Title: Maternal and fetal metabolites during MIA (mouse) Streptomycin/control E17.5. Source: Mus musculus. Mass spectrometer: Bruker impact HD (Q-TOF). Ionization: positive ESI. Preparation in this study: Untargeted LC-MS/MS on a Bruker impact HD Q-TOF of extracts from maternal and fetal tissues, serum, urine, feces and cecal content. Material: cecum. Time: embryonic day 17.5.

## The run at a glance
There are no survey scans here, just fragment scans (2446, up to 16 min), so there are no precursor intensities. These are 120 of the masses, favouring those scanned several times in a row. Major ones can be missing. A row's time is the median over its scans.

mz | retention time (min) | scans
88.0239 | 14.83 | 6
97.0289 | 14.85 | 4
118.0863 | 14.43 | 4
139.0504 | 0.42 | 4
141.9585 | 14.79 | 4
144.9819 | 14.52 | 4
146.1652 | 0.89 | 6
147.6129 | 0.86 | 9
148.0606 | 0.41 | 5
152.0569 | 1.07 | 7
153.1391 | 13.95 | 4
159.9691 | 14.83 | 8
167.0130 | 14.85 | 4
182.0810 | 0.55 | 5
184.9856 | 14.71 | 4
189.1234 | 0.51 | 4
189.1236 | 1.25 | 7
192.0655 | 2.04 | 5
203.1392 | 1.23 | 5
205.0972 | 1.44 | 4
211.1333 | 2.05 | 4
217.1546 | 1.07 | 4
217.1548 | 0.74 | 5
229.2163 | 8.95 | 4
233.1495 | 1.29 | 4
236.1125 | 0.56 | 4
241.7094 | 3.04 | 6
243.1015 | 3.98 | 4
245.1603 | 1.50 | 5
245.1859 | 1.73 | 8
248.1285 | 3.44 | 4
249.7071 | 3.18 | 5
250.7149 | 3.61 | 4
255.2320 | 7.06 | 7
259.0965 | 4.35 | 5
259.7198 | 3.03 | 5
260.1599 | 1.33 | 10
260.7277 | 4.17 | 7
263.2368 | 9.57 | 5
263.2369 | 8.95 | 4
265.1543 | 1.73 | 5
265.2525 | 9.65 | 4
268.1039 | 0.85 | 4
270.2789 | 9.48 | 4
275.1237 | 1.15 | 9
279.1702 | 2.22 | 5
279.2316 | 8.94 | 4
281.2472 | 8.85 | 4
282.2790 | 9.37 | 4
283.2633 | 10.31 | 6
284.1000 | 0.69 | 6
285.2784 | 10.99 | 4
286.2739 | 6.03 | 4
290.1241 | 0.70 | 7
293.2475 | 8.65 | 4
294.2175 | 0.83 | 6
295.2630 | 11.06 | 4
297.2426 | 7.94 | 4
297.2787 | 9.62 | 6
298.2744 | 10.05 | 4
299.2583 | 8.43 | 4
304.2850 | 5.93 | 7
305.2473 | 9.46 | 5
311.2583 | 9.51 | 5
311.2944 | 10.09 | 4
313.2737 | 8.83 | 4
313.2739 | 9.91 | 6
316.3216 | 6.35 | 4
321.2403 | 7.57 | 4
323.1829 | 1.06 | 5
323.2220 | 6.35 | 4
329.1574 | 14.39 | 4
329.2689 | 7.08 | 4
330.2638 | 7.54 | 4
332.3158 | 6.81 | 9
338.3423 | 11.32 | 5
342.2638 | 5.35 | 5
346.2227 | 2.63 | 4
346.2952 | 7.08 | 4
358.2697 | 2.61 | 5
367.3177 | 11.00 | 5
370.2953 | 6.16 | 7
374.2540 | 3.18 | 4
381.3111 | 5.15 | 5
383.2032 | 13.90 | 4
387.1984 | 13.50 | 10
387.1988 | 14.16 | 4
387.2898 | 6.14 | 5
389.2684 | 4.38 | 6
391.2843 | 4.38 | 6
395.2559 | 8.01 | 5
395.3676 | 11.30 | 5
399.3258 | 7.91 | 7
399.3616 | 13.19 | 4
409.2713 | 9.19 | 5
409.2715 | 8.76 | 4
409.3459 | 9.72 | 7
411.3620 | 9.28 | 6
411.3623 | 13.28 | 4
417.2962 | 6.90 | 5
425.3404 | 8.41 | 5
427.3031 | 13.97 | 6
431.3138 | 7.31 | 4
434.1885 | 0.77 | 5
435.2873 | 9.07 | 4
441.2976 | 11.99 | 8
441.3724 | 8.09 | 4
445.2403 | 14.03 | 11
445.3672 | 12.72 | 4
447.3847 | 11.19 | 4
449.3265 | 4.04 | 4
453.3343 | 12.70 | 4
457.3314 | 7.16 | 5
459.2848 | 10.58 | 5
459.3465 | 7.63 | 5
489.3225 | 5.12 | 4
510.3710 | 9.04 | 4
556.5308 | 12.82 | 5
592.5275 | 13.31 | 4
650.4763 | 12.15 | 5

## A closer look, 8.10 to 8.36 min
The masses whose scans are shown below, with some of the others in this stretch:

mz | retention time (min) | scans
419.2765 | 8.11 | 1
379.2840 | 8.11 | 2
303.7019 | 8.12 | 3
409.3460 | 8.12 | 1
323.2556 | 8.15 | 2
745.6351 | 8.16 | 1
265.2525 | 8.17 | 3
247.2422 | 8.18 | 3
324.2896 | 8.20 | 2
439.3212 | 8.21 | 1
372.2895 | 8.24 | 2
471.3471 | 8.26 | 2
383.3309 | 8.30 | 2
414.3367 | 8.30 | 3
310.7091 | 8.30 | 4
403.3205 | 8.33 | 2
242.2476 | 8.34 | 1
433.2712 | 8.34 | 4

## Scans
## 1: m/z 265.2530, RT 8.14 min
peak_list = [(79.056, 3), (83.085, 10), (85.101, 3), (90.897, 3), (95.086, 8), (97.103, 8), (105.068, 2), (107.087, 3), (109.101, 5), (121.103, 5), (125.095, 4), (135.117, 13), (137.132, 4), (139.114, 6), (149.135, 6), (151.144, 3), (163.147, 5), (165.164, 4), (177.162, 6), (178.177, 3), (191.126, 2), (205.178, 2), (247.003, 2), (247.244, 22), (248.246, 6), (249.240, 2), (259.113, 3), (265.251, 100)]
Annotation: Ion formula C18H33O+; adduct and structure open. A better scan would help confirm this.

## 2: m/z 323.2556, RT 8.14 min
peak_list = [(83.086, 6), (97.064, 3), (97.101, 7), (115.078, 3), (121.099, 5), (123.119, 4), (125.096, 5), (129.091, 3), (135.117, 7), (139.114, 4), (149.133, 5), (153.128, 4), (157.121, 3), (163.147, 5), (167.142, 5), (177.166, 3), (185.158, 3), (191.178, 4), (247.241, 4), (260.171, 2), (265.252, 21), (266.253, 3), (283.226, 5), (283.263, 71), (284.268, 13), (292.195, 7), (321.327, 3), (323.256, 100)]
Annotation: Tentative composition C18H36NaO3+. Confidence 0.85.
Peaks:
  83.086: C6H11+
  97.101: C7H13+
  125.096: C8H13O+
  135.117: C10H15+
  149.133: C11H17+
  153.128: C10H17O+
  163.147: C12H19+
  265.252: C18H33O+
  283.263: C18H35O2+ (loss of HNaO)
  323.256: precursor

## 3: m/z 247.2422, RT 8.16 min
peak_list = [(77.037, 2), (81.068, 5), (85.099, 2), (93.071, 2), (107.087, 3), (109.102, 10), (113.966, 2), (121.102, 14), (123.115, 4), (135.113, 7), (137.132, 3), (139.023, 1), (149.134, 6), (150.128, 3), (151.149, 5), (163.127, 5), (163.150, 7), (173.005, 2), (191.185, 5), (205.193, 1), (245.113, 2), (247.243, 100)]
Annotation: Ion formula C18H31+; adduct and structure open. Another ion of the same compound would help confirm this.

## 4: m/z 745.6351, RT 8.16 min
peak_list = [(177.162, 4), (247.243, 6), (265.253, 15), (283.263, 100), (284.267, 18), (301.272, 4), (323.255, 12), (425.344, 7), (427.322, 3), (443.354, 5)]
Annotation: Tentative composition C47H85O6+. Confidence 0.81.
Peaks:
  247.243: C18H31+
  265.253: C18H33O+
  283.263: C18H35O2+

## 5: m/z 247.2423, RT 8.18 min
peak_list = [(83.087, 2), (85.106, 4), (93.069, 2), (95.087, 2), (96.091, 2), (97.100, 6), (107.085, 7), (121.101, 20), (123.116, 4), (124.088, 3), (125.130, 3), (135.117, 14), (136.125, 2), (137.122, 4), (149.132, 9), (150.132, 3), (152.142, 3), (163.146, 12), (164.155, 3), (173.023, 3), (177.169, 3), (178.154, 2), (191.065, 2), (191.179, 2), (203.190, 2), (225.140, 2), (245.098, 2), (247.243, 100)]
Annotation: Ion formula C18H31+; adduct and structure open. Another ion of the same compound would help confirm this. Confidence 0.98.
Peaks:
  93.069: C7H9+
  97.100: C7H13+
  107.085: C8H11+
  121.101: C9H13+
  123.116: C9H15+
  135.117: C10H15+
  149.132: C11H17+ (loss of C7H14)
  191.179: C14H23+ (loss of C4H8)
  247.243: precursor

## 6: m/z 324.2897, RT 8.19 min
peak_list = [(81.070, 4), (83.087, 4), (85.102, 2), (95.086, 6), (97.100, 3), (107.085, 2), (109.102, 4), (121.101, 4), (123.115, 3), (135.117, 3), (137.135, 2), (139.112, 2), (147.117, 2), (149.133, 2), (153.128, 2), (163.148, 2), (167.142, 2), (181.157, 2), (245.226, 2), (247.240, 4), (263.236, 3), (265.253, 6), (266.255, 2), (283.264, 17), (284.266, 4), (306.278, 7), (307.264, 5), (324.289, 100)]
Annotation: Ion formula C20H38NO2+; adduct and structure open. Confidence 1.00.
Peaks:
  81.070: C6H9+
  95.086: C7H11+
  107.085: C8H11+
  109.102: C8H13+
  121.101: C9H13+
  135.117: C10H15+
  139.112: C9H15O+
  147.117: C11H15+
  149.133: C11H17+
  153.128: C10H17O+
  163.148: C12H19+
  167.142: C11H19O+
  245.226: C18H29+
  265.253: C18H33O+ (loss of C2H5NO)
  283.264: C18H35O2+ (loss of C2H3N)
  307.264: C20H35O2+ (loss of NH3)
  324.289: precursor

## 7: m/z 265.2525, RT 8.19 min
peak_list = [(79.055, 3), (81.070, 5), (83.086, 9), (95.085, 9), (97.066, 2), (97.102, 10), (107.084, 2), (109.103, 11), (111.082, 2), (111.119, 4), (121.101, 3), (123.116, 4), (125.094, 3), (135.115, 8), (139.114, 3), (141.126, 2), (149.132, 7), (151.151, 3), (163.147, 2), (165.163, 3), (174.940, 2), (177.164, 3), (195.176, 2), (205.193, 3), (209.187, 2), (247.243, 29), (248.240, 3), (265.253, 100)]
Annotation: Ion formula C18H33O+; adduct and structure open.

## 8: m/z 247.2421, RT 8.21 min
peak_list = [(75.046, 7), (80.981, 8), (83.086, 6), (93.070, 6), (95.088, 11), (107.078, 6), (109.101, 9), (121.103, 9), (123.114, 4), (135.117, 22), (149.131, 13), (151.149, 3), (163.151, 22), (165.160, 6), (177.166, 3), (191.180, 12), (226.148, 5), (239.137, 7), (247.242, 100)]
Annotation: Ion formula C18H31+; adduct and structure open. Another ion of the same compound would help confirm this.

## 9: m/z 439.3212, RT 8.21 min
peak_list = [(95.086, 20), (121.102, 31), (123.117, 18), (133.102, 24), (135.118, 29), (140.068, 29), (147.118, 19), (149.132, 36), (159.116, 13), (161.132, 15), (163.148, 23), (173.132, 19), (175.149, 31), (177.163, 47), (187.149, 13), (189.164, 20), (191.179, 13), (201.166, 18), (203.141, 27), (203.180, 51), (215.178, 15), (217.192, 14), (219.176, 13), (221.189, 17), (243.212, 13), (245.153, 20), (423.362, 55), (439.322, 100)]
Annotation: Ion formula C29H43O3+; adduct and structure open. Confidence 1.00.
Peaks:
  95.086: C7H11+
  121.102: C9H13+
  123.117: C9H15+
  133.102: C10H13+
  147.118: C11H15+
  149.132: C11H17+
  159.116: C12H15+
  161.132: C12H17+
  163.148: C12H19+
  173.132: C13H17+
  175.149: C13H19+
  189.164: C14H21+
  191.179: C14H23+
  203.180: C15H23+
  221.189: C15H25O+
  243.212: C18H27+
  245.153: C16H21O2+
  439.322: precursor

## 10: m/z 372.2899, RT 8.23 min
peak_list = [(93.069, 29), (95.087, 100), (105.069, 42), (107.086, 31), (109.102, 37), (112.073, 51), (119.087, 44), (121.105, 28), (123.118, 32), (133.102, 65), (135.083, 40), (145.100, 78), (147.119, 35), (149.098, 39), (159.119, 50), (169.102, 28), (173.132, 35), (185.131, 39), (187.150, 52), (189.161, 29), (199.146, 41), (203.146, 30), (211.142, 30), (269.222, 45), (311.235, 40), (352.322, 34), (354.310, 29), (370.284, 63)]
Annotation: Small ions: 173.132 C13H17+, 169.102 C13H13+, 107.086 C8H11+. Formula: undetermined. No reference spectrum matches.

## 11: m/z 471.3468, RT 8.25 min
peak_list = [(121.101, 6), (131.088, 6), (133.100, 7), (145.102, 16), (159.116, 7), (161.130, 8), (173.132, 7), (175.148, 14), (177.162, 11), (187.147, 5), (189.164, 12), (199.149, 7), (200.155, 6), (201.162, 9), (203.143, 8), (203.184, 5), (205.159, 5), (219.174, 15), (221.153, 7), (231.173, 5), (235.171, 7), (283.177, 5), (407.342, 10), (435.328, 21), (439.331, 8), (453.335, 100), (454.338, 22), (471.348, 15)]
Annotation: Ion formula C30H47O4+; adduct and structure open. Confidence 1.00.
Peaks:
  121.101: C9H13+
  145.102: C11H13+
  159.116: C12H15+
  173.132: C13H17+
  175.148: C13H19+
  187.147: C14H19+
  189.164: C14H21+
  199.149: C15H19+
  203.143: C14H19O+
  205.159: C14H21O+
  219.174: C15H23O+
  221.153: C14H21O2+
  453.335: C30H45O3+ (loss of H2O)
  471.348: precursor

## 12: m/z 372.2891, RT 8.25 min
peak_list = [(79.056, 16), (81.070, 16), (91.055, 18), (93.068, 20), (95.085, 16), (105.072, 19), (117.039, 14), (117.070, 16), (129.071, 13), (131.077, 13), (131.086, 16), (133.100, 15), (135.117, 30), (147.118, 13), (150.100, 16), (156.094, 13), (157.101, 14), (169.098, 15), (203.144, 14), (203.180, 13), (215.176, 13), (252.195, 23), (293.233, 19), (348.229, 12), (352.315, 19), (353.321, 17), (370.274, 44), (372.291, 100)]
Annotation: Tentative composition C24H38NO2+.

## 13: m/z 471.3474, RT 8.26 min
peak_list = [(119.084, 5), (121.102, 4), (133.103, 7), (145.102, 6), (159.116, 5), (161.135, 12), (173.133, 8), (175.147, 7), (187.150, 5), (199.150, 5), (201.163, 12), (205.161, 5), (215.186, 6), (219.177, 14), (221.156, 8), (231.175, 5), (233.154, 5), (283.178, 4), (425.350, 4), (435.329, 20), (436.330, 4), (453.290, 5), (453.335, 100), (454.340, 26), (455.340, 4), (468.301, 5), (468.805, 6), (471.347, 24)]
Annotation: Likely formula C30H46O4 ([M+H]+, ion C30H47O4+). Confidence 0.70.
Peaks:
  121.102: C9H13+
  145.102: C11H13+
  159.116: C12H15+
  173.133: C13H17+
  231.175: C16H23O+
  233.154: C15H21O2+
  453.335: C30H45O3+ (loss of H2O)
  471.347: precursor

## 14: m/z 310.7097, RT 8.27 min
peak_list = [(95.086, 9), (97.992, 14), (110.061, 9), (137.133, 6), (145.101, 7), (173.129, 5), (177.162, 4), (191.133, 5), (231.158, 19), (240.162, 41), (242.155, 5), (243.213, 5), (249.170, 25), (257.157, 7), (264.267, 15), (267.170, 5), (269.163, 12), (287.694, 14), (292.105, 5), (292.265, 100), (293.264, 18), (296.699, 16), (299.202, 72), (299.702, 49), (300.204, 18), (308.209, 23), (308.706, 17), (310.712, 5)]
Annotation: Small ions: 95.086 C7H11+. Formula: undetermined. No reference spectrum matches.

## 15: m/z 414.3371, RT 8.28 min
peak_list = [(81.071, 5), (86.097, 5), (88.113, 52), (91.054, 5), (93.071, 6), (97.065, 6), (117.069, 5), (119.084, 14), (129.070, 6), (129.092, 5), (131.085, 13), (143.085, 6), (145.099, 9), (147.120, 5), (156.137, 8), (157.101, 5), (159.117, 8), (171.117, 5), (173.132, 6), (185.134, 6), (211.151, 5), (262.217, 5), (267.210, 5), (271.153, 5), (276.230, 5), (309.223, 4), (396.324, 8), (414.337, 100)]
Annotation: Tentative composition C27H44NO2+. Confidence 0.86.
Peaks:
  81.071: C6H9+
  86.097: C5H12N+
  88.113: C5H14N+
  91.054: C7H7+
  97.065: C6H9O+
  129.070: C10H9+
  129.092: C7H13O2+
  131.085: C10H11+
  143.085: C11H11+
  157.101: C12H13+
  159.117: C12H15+
  171.117: C13H15+
  173.132: C13H17+
  262.217: C17H28NO+
  267.210: C20H27+
  414.337: precursor
Structure candidates for C27H43NO2 [M+H]+, most likely first:
  Rubijervine, CC1CCC2C(C)C3C(CC4C5CC=C6CC(O)CCC6(C)C5CC(O)C43C)N2C1: 0.25
  Solasodine, CC1CCC2(NC1)OC1CC3C4CC=C5CC(O)CCC5(C)C4CCC3(C)C1C2C: 0.07
  Leptinidine, CC1CC(O)C2C(C)C3C(CC4C5CC=C6CC(O)CCC6(C)C5CCC43C)N2C1: 0.04
  not listed: 0.64

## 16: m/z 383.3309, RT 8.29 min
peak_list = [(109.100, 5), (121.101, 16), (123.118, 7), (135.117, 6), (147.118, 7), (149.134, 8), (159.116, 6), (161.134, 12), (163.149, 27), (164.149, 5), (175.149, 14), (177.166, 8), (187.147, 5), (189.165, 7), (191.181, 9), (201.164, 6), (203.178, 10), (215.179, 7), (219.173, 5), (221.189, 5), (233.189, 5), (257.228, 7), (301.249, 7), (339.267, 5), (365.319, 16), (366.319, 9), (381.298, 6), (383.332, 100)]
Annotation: Ion formula C27H43O+; adduct and structure open.

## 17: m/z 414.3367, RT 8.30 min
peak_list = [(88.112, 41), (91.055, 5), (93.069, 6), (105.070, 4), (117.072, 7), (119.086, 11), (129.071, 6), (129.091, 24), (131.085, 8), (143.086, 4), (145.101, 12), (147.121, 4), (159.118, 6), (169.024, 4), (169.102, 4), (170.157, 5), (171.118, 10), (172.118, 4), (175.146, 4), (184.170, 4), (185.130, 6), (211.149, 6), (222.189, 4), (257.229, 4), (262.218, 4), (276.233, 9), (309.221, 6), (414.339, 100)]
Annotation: Ion formula C27H44NO2+; adduct and structure open. Confidence 0.99.
Peaks:
  88.112: C5H14N+
  91.055: C7H7+
  105.070: C8H9+
  119.086: C9H11+
  129.091: C7H13O2+
  131.085: C10H11+
  143.086: C11H11+
  145.101: C11H13+
  184.170: C11H22NO+
  276.233: C18H30NO+
  414.339: precursor
Structure candidates for C27H43NO2 [M+H]+, most likely first:
  Rubijervine, CC1CCC2C(C)C3C(CC4C5CC=C6CC(O)CCC6(C)C5CC(O)C43C)N2C1: 0.21
  Solasodine, CC1CCC2(NC1)OC1CC3C4CC=C5CC(O)CCC5(C)C4CCC3(C)C1C2C: 0.09
  Leptinidine, CC1CC(O)C2C(C)C3C(CC4C5CC=C6CC(O)CCC6(C)C5CCC43C)N2C1: 0.04
  not listed: 0.66

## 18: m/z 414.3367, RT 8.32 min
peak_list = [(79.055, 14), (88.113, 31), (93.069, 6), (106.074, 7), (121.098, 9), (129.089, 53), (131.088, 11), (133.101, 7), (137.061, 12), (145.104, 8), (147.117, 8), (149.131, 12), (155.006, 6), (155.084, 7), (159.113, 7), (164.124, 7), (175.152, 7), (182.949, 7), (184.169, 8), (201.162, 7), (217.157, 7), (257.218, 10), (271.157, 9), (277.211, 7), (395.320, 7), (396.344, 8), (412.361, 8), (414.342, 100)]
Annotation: Small ions: 159.113 C7H15N2O2+, 147.117 C11H15+, 133.101 C10H13+. Formula: undetermined. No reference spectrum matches.

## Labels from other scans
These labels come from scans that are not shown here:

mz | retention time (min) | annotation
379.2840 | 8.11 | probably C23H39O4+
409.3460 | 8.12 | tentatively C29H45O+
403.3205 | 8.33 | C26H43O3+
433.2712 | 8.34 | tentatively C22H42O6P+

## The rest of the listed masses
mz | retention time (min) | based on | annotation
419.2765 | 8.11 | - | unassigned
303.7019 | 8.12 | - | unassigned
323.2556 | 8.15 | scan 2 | tentatively C18H36NaO3+
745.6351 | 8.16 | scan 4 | tentatively C47H85O6+
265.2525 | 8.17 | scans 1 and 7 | probably C18H33O+
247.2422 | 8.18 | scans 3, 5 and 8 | probably C18H31+
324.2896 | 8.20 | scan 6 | C20H38NO2+
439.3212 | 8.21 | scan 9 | C29H43O3+
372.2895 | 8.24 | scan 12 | tentatively C24H38NO2+
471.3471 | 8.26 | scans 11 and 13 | probably C30H46O4 [M+H]+
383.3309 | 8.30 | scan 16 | probably C27H43O+
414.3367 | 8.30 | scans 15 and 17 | tentatively C27H44NO2+
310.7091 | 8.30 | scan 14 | unassigned
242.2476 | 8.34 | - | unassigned